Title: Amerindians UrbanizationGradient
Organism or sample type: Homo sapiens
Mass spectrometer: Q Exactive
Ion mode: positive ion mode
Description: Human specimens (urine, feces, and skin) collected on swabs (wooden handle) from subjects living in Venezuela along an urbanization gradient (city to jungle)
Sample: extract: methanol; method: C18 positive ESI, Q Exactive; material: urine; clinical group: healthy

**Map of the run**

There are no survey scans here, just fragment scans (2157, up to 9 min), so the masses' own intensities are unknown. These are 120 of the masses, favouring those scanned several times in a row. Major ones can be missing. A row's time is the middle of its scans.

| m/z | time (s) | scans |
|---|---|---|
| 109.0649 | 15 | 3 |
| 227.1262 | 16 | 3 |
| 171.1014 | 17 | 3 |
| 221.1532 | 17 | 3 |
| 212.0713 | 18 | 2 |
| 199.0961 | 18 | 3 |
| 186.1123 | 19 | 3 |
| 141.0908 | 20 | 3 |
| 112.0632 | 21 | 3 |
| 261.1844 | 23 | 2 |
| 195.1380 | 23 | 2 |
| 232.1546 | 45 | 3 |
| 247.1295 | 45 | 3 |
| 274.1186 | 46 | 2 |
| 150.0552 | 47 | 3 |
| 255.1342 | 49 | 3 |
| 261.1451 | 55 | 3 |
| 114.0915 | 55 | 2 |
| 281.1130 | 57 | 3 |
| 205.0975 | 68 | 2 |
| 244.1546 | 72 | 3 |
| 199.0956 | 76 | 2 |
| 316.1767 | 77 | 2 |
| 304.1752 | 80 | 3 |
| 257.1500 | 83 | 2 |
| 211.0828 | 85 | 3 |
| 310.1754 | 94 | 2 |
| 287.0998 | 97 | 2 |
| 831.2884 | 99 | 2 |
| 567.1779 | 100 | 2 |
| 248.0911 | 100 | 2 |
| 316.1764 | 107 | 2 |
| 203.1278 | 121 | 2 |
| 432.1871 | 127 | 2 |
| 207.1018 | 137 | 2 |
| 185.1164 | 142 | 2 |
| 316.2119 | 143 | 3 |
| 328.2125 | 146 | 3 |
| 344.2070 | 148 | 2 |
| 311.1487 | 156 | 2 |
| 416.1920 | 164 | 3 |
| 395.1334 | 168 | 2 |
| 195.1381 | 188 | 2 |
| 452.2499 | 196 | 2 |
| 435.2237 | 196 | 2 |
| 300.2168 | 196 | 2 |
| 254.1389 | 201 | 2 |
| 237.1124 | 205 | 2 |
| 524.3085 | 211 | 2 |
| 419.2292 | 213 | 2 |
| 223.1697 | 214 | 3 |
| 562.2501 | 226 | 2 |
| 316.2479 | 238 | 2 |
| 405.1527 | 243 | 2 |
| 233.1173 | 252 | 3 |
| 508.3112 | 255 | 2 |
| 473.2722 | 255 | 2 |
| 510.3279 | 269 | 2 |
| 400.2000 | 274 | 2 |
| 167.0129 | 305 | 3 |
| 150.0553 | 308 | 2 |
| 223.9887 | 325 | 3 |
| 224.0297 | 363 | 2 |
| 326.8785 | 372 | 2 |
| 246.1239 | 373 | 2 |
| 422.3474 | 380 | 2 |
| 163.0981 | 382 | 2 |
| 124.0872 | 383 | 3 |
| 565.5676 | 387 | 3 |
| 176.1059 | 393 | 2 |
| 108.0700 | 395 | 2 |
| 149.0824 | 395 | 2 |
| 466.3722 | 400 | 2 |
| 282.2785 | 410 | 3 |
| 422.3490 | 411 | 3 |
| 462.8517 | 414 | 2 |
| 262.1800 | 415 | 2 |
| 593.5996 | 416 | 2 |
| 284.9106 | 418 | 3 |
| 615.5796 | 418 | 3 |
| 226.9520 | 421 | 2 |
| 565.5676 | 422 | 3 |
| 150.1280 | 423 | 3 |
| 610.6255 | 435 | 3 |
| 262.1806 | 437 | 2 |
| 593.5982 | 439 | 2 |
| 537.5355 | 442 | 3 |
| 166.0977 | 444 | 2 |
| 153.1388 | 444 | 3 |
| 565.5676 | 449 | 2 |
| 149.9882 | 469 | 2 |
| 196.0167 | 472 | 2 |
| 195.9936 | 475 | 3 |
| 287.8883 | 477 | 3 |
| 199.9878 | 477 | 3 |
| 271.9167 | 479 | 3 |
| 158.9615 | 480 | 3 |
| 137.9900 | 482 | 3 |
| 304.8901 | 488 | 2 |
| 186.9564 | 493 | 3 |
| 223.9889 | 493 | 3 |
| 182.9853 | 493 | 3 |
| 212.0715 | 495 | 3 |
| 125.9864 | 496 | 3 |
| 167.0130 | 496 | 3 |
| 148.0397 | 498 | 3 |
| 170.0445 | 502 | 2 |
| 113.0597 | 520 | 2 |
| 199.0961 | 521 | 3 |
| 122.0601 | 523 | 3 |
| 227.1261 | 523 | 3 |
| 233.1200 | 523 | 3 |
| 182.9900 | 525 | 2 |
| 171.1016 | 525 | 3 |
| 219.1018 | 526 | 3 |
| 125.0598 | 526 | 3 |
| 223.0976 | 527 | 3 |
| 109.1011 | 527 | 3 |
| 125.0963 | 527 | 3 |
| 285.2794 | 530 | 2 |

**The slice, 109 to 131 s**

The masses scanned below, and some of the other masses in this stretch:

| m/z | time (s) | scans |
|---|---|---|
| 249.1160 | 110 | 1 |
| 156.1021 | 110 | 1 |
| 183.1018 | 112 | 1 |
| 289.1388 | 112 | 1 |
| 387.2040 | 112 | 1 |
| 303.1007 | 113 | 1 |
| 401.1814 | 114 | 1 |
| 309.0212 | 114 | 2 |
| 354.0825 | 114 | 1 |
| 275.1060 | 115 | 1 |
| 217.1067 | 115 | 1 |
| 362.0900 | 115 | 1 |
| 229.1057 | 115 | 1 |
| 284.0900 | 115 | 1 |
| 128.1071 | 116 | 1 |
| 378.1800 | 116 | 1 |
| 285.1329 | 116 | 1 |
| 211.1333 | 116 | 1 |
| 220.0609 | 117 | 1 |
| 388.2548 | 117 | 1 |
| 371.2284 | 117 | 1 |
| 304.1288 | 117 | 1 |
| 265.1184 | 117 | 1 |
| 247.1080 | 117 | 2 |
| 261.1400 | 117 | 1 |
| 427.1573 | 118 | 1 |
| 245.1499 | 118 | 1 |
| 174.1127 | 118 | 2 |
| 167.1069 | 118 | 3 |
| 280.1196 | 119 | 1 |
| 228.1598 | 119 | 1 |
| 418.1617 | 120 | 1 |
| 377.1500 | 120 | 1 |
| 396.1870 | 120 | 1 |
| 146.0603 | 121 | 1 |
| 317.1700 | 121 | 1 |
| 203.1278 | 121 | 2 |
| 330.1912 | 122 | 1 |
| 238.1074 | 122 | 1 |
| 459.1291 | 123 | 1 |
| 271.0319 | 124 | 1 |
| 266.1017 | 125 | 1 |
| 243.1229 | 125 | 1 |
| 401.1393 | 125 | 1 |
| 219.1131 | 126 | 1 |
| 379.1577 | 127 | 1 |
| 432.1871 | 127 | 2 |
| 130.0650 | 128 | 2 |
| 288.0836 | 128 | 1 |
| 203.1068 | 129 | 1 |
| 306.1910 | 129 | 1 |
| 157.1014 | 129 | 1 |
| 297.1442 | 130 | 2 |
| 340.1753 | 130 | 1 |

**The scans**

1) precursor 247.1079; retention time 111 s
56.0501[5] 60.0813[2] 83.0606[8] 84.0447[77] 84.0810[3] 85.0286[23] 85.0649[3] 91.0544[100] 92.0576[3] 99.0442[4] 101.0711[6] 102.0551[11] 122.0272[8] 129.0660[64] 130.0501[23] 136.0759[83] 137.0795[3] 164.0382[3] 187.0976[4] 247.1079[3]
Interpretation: C13H14N2O3, [M+H]+: Antineoplaston A10 or an isomer (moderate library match). c1(CC(=O)NC2CCC(=O)NC2=O)ccccc1.
Peak assignments:
  56.0501 = C3H6N+ (C10H9NO3 lost)
  83.0606 = C4H7N2+ (C9H8O3 lost)
  84.0447 = C4H6NO+ (C9H9NO2 lost)
  91.0544 = C7H7+ (C6H8N2O3 lost)
  101.0711 = C4H9N2O+ (C9H6O2 lost)
  129.0660 = C5H9N2O2+ (C8H6O lost)
  136.0759 = C8H10NO+ (C5H5NO2 lost)
  247.1079 = precursor

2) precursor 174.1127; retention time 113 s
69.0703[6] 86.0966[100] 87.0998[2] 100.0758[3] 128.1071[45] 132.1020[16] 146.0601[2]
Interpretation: [M+H]+ of C8H15NO3; a weak lead is N-acetyl-l-leucine, CC(=O)NC(CC(C)C)C(=O)O or something close to it. (p = 0.63).
Peak assignments:
  69.0703 = C5H9+ (C3H7NO3 lost)
  86.0966 = C5H12N+ (C3H4O3 lost)
  128.1071 = C7H14NO+ (CH2O2 lost)
  132.1020 = C6H14NO2+ (C2H2O lost)

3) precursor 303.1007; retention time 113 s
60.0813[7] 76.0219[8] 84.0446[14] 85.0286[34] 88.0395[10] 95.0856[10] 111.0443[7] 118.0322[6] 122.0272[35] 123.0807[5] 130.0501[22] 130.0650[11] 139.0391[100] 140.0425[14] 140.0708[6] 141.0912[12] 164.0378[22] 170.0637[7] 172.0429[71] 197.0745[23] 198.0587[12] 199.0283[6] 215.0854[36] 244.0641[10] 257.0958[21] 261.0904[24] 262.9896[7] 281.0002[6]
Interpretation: Ion C12H19N2O5S+, likely [M+H]+ of C12H18N2O5S; structure open. A better scan would help confirm this. (p = 0.80).
Peak assignments:
  60.0813 = C3H10N+
  76.0219 = C2H6NS+
  84.0446 = C4H6NO+
  85.0286 = C4H5O2+
  88.0395 = C3H6NO2+
  95.0856 = C7H11+
  111.0443 = C6H7O2+ (C6H12N2O3S lost)
  118.0322 = C4H8NOS+ (C8H11NO4 lost)
  122.0272 = C3H8NO2S+ (C9H11NO3 lost)
  123.0807 = C8H11O+ (C4H8N2O4S lost)
  130.0501 = C5H8NO3+ (C7H11NO2S lost)
  130.0650 = C9H8N+
  139.0391 = C7H7O3+ (C5H12N2O2S lost)
  140.0708 = C7H10NO2+ (C5H9NO3S lost)
  141.0912 = C8H13O2+ (C4H6N2O3S lost)
  164.0378 = C5H10NO3S+ (C7H9NO2 lost)
  170.0637 = C8H12NOS+ (C4H7NO4 lost)
  172.0429 = C7H10NO2S+ (C5H9NO3 lost)
  197.0745 = C9H13N2OS+ (C3H6O4 lost)
  198.0587 = C9H12NO2S+ (C3H7NO3 lost)
  215.0854 = C9H15N2O2S+ (C3H4O3 lost)
  244.0641 = C10H14NO4S+ (C2H5NO lost)
  257.0958 = C11H17N2O3S+ (CH2O2 lost)
  261.0904 = C10H17N2O4S+ (C2H2O lost)

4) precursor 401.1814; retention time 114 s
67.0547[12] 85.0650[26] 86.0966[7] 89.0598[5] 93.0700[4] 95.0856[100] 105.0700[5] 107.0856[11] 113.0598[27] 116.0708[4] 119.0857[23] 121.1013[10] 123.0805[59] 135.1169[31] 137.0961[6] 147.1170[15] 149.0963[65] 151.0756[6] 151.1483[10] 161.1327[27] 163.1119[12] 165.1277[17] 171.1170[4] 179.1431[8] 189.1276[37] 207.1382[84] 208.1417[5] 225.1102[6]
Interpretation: Ion C19H29O9+, likely [M+H]+ of C19H28O9; structure open. (p = 0.85).
Peak assignments:
  67.0547 = C5H7+
  85.0650 = C5H9O+
  89.0598 = C4H9O2+
  93.0700 = C7H9+
  95.0856 = C7H11+
  105.0700 = C8H9+
  107.0856 = C8H11+
  113.0598 = C6H9O2+
  119.0857 = C9H11+
  121.1013 = C9H13+
  123.0805 = C8H11O+
  135.1169 = C10H15+
  137.0961 = C9H13O+
  147.1170 = C11H15+
  149.0963 = C10H13O+
  151.0756 = C9H11O2+
  151.1483 = C11H19+
  161.1327 = C12H17+
  163.1119 = C11H15O+
  165.1277 = C11H17O+
  171.1170 = C13H15+
  179.1431 = C12H19O+
  189.1276 = C13H17O+
  207.1382 = C13H19O2+ (C6H10O7 lost)

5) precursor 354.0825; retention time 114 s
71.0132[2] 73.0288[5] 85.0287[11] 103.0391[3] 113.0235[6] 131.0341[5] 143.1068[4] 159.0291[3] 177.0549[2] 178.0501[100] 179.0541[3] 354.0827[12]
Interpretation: Ion formula C15H16NO9+; adduct and structure open. (p = 0.95). Likely class: Organooxygen compounds.
Peak assignments:
  73.0288 = C3H5O2+
  85.0287 = C4H5O2+
  113.0235 = C5H5O3+
  131.0341 = C5H7O4+
  178.0501 = C9H8NO3+ (C6H8O6 lost)
  354.0827 = precursor

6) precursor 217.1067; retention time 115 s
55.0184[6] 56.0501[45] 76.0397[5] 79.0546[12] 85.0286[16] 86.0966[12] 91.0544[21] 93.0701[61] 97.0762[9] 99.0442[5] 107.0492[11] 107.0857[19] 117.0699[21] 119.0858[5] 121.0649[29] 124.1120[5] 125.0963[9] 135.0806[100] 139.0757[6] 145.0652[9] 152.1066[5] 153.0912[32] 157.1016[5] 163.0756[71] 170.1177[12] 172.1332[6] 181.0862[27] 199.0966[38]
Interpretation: Precursor loses H2O to 199.0966, 2 H2O to 181.0862, 3 H2O to 163.0756, CH2O2 + H2O to 153.0912. Small ions: 157.1016 C12H13+, 119.0858 C9H11+, 107.0857 C8H11+, 97.0762 C5H9N2+, 93.0701 C7H9+, 86.0966 C5H12N+, 85.0286 C4H5O2+, 79.0546 C6H7+, 56.0501 C3H6N+, 55.0184 C3H3O+. No confident formula. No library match.

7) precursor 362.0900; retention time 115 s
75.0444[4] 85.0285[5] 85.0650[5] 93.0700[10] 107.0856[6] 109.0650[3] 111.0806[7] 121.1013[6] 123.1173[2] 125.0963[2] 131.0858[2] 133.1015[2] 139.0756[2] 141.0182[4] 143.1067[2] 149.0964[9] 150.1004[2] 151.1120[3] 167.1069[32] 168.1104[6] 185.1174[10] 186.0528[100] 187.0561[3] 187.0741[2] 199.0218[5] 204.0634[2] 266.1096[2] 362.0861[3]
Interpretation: Formula candidates: C14H20NO8S+, score 0.56; C16H17N3O5P+, score 0.41. If C14H20NO8S+: assigned product ions: 199.0218 C12H7OS+, 185.1174 C10H17O3+, 167.1069 C10H15O2+, 149.0964 C10H13O+, 121.1013 C9H13+, 111.0806 C7H11O+, 107.0856 C8H11+, 93.0700 C7H9+, 85.0650 C5H9O+, 85.0285 C4H5O2+. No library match.

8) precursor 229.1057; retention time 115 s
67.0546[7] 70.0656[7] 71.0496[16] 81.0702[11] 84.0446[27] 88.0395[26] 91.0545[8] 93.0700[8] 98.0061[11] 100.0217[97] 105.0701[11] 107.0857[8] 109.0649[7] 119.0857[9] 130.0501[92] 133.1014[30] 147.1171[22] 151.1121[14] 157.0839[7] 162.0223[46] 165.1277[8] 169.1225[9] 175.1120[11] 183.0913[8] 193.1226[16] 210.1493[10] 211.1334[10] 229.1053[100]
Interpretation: Small ions: 151.1121 C10H15O+, 119.0857 C9H11+, 107.0857 C8H11+, 105.0701 C8H9+, 93.0700 C7H9+, 91.0545 C7H7+, 84.0446 C4H6NO+, 81.0702 C6H9+, 71.0496 C4H7O+, 70.0656 C4H8N+, 67.0546 C5H7+. Possible markers: 84.0446 (glutamate or glutamine fragment). No confident formula. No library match.

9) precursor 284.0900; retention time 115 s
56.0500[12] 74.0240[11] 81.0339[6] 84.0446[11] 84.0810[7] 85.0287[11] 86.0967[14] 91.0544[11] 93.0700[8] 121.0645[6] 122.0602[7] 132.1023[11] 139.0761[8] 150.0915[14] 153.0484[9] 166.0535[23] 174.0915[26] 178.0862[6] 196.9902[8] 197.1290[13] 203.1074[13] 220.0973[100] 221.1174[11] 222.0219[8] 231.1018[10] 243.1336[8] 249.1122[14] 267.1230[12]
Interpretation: Small ions: 132.1023 C6H14NO2+, 93.0700 C7H9+, 91.0544 C7H7+, 86.0967 C5H12N+, 85.0287 C4H5O2+, 84.0810 C5H10N+, 84.0446 C4H6NO+, 81.0339 C5H5O+, 74.0240 C2H4NO2+, 56.0500 C3H6N+. No confident formula. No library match.

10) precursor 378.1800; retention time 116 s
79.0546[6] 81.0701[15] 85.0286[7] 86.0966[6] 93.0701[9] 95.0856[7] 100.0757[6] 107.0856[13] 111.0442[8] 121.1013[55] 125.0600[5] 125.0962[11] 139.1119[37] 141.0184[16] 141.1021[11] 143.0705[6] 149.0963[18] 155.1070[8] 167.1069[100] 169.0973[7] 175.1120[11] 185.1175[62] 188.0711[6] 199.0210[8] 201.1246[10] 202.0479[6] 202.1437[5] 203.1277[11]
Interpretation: Small ions: 155.1070 C9H15O2+, 125.0600 C7H9O2+, 121.1013 C9H13+, 107.0856 C8H11+, 95.0856 C7H11+, 93.0701 C7H9+, 86.0966 C5H12N+, 85.0286 C4H5O2+, 81.0701 C6H9+, 79.0546 C6H7+. No confident formula. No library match.

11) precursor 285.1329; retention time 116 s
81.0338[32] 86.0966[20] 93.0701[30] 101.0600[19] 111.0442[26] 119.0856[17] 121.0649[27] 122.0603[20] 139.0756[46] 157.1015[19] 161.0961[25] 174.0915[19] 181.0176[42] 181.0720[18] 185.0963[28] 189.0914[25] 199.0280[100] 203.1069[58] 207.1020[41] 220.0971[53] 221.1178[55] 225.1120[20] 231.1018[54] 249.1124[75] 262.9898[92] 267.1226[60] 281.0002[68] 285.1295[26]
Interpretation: Precursor loses H2O to 267.1226, 2 H2O to 249.1124, 3 H2O to 231.1018, CH2O2 + H2O to 221.1178. Small ions: 157.1015 C12H13+, 122.0603 C7H8NO+, 119.0856 C9H11+, 101.0600 C5H9O2+, 93.0701 C7H9+, 86.0966 C5H12N+, 81.0338 C5H5O+. Possible markers: 86.0966 (leucine or isoleucine immonium). No confident formula. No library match.

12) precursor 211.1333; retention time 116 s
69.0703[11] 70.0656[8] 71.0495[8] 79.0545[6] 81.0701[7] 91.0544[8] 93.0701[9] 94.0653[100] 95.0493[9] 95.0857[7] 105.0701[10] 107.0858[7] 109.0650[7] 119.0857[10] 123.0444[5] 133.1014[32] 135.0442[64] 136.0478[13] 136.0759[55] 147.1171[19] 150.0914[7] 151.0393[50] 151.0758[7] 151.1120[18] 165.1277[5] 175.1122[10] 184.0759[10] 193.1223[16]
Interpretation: Ion C12H19O3+, likely [M+H]+ of C12H18O3; structure open. Some main peaks are unassigned, so the spectrum may be mixed.

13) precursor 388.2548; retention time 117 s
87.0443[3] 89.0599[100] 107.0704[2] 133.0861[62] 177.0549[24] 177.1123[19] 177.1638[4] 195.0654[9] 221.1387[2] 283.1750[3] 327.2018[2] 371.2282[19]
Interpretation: Likely Octaethylene glycol, OCCOCCOCCOCCOCCOCCOCCOCCO (C16H34O9, [M+NH4]+). (p = 0.73).
Candidates for C16H34O9 [M+NH4]+, with the chance of each:
  Octaethylene glycol, OCCOCCOCCOCCOCCOCCOCCOCCO (0.73)
  other (0.27)
Peak assignments:
  89.0599 = C4H9O2+ (*CCOCCO)
  133.0861 = C6H13O3+ (*CCOCCOCCO)
  177.0549 = C10H9O3+
  177.1123 = C8H17O4+ (*CCOCCOCCOCCO)
  195.0654 = C10H11O4+
  371.2282 = C16H35O9+ (NH3 lost)

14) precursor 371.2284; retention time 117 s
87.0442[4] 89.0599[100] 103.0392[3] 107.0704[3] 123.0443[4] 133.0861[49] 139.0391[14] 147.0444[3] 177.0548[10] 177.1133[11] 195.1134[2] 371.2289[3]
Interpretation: Elutes with scan 13, and together they fit one molecule, C16H34O9, as [M+NH4]+ there and [M+H]+ here. Likely Octaethylene glycol, OCCOCCOCCOCCOCCOCCOCCOCCO (C16H34O9, [M+H]+). (p = 0.90).
Candidates for C16H34O9 [M+H]+, with the chance of each:
  Octaethylene glycol, OCCOCCOCCOCCOCCOCCOCCOCCO (0.90)
  other (0.10)
Peak assignments:
  87.0442 = C4H7O2+
  89.0599 = C4H9O2+ (*CCOCCO)
  123.0443 = C7H7O2+
  133.0861 = C6H13O3+ (*CCOCCOCCO)
  139.0391 = C7H7O3+
  177.0548 = C10H9O3+
  177.1133 = C8H17O4+ (*CCOCCOCCOCCO)
  371.2289 = precursor

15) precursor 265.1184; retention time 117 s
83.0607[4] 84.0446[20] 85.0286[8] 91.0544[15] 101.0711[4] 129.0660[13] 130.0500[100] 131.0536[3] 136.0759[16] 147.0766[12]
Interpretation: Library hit: Phenylacetylglutamine; C13H16N2O4; [M+H]+; C(=O)(Cc1ccccc1)NC(CCC(N)=O)C(=O)O.
Peak assignments:
  83.0607 = C4H7N2+ (C9H10O4 lost)
  84.0446 = C4H6NO+ (C9H11NO3 lost)
  91.0544 = C7H7+ benzyl/tropylium
  101.0711 = C4H9N2O+ (C9H8O3 lost)
  129.0660 = C5H9N2O2+ (C8H8O2 lost)
  130.0500 = C5H8NO3+ (*C(CCC(N)=O)C(=O)O)
  136.0759 = C8H10NO+ (*NC(=O)Cc1ccccc1)
  147.0766 = C5H11N2O3+ (*NC(CCC(N)=O)C(=O)O)

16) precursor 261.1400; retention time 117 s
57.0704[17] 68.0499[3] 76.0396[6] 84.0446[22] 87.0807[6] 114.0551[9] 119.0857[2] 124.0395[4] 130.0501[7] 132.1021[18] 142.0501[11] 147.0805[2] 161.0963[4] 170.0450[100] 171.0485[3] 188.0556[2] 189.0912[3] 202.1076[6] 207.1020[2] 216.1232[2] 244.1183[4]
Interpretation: Small ions: 114.0551 C5H8NO2+, 84.0446 C4H6NO+, 76.0396 C2H6NO2+, 57.0704 C4H9+. Possible markers: 84.0446 (glutamate or glutamine fragment). No confident formula. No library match.

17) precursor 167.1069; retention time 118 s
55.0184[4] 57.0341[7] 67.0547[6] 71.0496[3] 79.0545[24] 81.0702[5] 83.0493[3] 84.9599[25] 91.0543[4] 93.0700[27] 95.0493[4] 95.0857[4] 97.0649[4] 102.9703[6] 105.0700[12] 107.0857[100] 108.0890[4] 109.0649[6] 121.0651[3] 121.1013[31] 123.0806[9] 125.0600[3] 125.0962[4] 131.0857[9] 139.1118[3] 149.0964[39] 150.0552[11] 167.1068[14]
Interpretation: Ion formula C10H15O2+; adduct and structure open. (p = 1.00).
Peak assignments:
  57.0341 = C3H5O+ (C7H10O lost)
  67.0547 = C5H7+ (C5H8O2 lost)
  79.0545 = C6H7+ (C4H8O2 lost)
  81.0702 = C6H9+ (C4H6O2 lost)
  91.0543 = C7H7+ (C3H8O2 lost)
  93.0700 = C7H9+ (C3H6O2 lost)
  105.0700 = C8H9+ (C2H6O2 lost)
  107.0857 = C8H11+ (C2H4O2 lost)
  109.0649 = C7H9O+ (C3H6O lost)
  121.1013 = C9H13+ (CH2O2 lost)
  123.0806 = C8H11O+ (C2H4O lost)
  131.0857 = C10H11+ (2 H2O lost)
  149.0964 = C10H13O+ (H2O lost)
  167.1068 = precursor

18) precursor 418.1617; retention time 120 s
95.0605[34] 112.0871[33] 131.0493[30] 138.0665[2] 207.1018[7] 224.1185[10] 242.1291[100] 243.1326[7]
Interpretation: Ion C20H24N3O7+, likely [M+H]+ of C20H23N3O7; structure open. (p = 0.86).
Candidates for C20H23N3O7 [M+H]+, with the chance of each:
  O=C(C=Cc1ccccc1)NCCc1cn(C2OC(C(=O)O)C(O)C(O)C2O)cn1 (in silico) (0.13)
  O=C(C=Cc1ccccc1)NCCc1cncn1C1OC(C(=O)O)C(O)C(O)C1O (in silico) (0.03)
  other (0.84)
Peak assignments:
  95.0605 = C5H7N2+
  112.0871 = C5H10N3+
  131.0493 = C9H7O+
  207.1018 = C12H15O3+
  224.1185 = C14H14N3+ (C6H10O7 lost)
  242.1291 = C14H16N3O+ (C6H8O6 lost)

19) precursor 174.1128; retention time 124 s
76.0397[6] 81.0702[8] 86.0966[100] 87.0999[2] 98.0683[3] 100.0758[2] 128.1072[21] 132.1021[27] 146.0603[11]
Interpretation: Ion C8H16NO3+, likely [M+H]+ of C8H15NO3; structure open. (p = 0.99).
Candidates for C8H15NO3 [M+H]+, with the chance of each:
  N-acetyl-d-norleucine, CCCCC(NC(C)=O)C(=O)O (0.07)
  N-acetyl-l-leucine, CC(=O)NC(CC(C)C)C(=O)O (0.04)
  other (0.89)
Peak assignments:
  76.0397 = C2H6NO2+ (C6H10O lost)
  81.0702 = C6H9+ (C2H7NO3 lost)
  86.0966 = C5H12N+ (C3H4O3 lost)
  128.1072 = C7H14NO+ (CH2O2 lost)
  132.1021 = C6H14NO2+ (C2H2O lost)

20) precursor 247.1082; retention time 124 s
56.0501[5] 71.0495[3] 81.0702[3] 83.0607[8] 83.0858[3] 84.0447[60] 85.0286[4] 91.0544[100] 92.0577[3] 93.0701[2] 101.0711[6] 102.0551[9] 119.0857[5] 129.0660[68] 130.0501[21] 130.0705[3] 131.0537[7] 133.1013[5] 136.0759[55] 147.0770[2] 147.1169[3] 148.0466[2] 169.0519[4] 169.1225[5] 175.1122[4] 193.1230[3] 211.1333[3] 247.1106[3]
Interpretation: Tentative: Antineoplaston A10 (C13H14N2O3, [M+H]+), O=C1CCC(NC(=O)Cc2ccccc2)C(=O)N1, or a close isomer.
Peak assignments:
  56.0501 = C3H6N+ (C10H9NO3 lost)
  83.0607 = C4H7N2+ (C9H8O3 lost)
  84.0447 = C4H6NO+ (C9H9NO2 lost)
  91.0544 = C7H7+ (C6H8N2O3 lost)
  101.0711 = C4H9N2O+ (C9H6O2 lost)
  129.0660 = C5H9N2O2+ (C8H6O lost)
  136.0759 = C8H10NO+ (C5H5NO2 lost)
  247.1106 = precursor

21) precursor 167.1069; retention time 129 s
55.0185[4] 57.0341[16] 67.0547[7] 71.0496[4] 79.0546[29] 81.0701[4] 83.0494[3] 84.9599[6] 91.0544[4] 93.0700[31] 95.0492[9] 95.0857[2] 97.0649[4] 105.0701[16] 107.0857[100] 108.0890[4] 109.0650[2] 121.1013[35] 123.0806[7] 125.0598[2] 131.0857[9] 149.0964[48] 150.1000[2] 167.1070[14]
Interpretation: Ion formula C10H15O2+; adduct and structure open. (p = 1.00).
Peak assignments:
  57.0341 = C3H5O+ (C7H10O lost)
  67.0547 = C5H7+ (C5H8O2 lost)
  79.0546 = C6H7+ (C4H8O2 lost)
  93.0700 = C7H9+ (C3H6O2 lost)
  95.0492 = C6H7O+ (C4H8O lost)
  97.0649 = C6H9O+ (C4H6O lost)
  105.0701 = C8H9+ (C2H6O2 lost)
  107.0857 = C8H11+ (C2H4O2 lost)
  121.1013 = C9H13+ (CH2O2 lost)
  123.0806 = C8H11O+ (C2H4O lost)
  131.0857 = C10H11+ (2 H2O lost)
  149.0964 = C10H13O+ (H2O lost)
  167.1070 = precursor

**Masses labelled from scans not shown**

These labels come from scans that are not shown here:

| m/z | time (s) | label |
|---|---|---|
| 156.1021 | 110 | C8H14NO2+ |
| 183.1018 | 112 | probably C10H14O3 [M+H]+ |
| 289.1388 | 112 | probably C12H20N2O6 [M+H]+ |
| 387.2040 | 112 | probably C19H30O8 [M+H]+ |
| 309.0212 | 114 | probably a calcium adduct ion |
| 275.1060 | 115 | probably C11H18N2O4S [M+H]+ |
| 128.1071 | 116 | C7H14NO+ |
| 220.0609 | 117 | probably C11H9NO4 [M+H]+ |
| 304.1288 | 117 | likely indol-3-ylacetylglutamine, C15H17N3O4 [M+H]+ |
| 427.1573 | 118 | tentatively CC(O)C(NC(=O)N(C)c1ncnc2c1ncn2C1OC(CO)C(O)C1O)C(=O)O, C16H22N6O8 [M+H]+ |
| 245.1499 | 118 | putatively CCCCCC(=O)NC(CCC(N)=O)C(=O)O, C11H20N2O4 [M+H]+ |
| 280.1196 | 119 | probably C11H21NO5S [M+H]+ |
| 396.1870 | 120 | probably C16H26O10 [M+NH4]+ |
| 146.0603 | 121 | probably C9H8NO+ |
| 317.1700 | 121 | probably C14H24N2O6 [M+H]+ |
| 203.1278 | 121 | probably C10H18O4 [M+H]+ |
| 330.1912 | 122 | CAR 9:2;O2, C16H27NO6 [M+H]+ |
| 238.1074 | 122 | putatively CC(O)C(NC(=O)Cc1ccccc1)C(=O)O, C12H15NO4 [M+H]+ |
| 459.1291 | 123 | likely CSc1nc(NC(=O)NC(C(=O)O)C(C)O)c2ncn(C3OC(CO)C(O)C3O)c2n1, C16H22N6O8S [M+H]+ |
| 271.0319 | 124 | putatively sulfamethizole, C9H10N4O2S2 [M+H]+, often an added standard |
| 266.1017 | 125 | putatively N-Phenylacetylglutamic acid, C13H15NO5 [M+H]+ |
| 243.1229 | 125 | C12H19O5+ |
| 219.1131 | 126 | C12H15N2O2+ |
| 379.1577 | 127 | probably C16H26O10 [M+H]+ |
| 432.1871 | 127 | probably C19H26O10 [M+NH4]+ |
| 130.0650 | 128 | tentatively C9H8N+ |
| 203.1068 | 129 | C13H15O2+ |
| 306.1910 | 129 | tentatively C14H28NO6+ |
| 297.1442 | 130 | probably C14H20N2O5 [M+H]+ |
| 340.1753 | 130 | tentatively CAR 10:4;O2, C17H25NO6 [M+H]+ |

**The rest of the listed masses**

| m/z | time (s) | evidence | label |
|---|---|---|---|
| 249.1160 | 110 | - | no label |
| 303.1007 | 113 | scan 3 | probably C12H18N2O5S [M+H]+ |
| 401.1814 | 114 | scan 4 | probably C19H28O9 [M+H]+ |
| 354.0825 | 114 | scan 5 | C15H16NO9+ |
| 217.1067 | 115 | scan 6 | no label |
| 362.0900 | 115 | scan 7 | no label |
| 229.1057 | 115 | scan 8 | no label |
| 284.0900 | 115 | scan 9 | no label |
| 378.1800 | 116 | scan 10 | no label |
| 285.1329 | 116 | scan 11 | no label |
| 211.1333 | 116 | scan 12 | probably C12H18O3 [M+H]+ (the spectrum may be mixed) |
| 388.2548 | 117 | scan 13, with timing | probably [M+NH4]+ of the molecule that gives 371.2284 (likely Octaethylene glycol), usually a lab contaminant |
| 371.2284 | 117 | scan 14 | likely Octaethylene glycol, C16H34O9 [M+H]+, usually a lab contaminant |
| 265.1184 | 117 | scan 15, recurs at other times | putatively Phenylacetylglutamine, C13H16N2O4 [M+H]+ (perhaps background, or a peak's tail) |
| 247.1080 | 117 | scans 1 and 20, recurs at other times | tentatively Antineoplaston A10 or an isomer, C13H14N2O3 [M+H]+ (perhaps background, or a peak's tail) |
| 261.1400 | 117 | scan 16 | no label |
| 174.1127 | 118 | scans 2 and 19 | tentatively N-acetyl-l-leucine or an isomer, C8H15NO3 [M+H]+ |
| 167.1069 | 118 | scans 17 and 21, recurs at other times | C10H15O2+ (perhaps background, or a peak's tail) |
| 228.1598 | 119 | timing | probably [M+NH4]+ of the molecule that gives 211.1333 (C12H18O3) |
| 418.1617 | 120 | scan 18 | probably C20H23N3O7 [M+H]+ |
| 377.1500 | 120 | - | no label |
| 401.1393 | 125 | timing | probably [M+Na]+ of the molecule that gives 379.1577 (C16H26O10) |
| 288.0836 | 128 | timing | probably [M+Na]+ of the molecule that gives 266.1017 (putatively N-Phenylacetylglutamic acid) |
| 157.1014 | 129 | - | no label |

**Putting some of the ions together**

- At 116 s, 2 masses probably come from one molecule, C12H18O3: 211.1333 [M+H]+ and 228.1598 [M+NH4]+.
- At 117 s, 2 masses probably come from one molecule, likely Octaethylene glycol (C16H34O9), usually a lab contaminant: 371.2284 [M+H]+ and 388.2548 [M+NH4]+.
- At 125 s, 2 masses probably come from one molecule, putatively N-Phenylacetylglutamic acid (C13H15NO5): 266.1017 [M+H]+ and 288.0836 [M+Na]+.
- At 127 s, 2 masses probably come from one molecule, C16H26O10: 379.1577 [M+H]+ and 401.1393 [M+Na]+.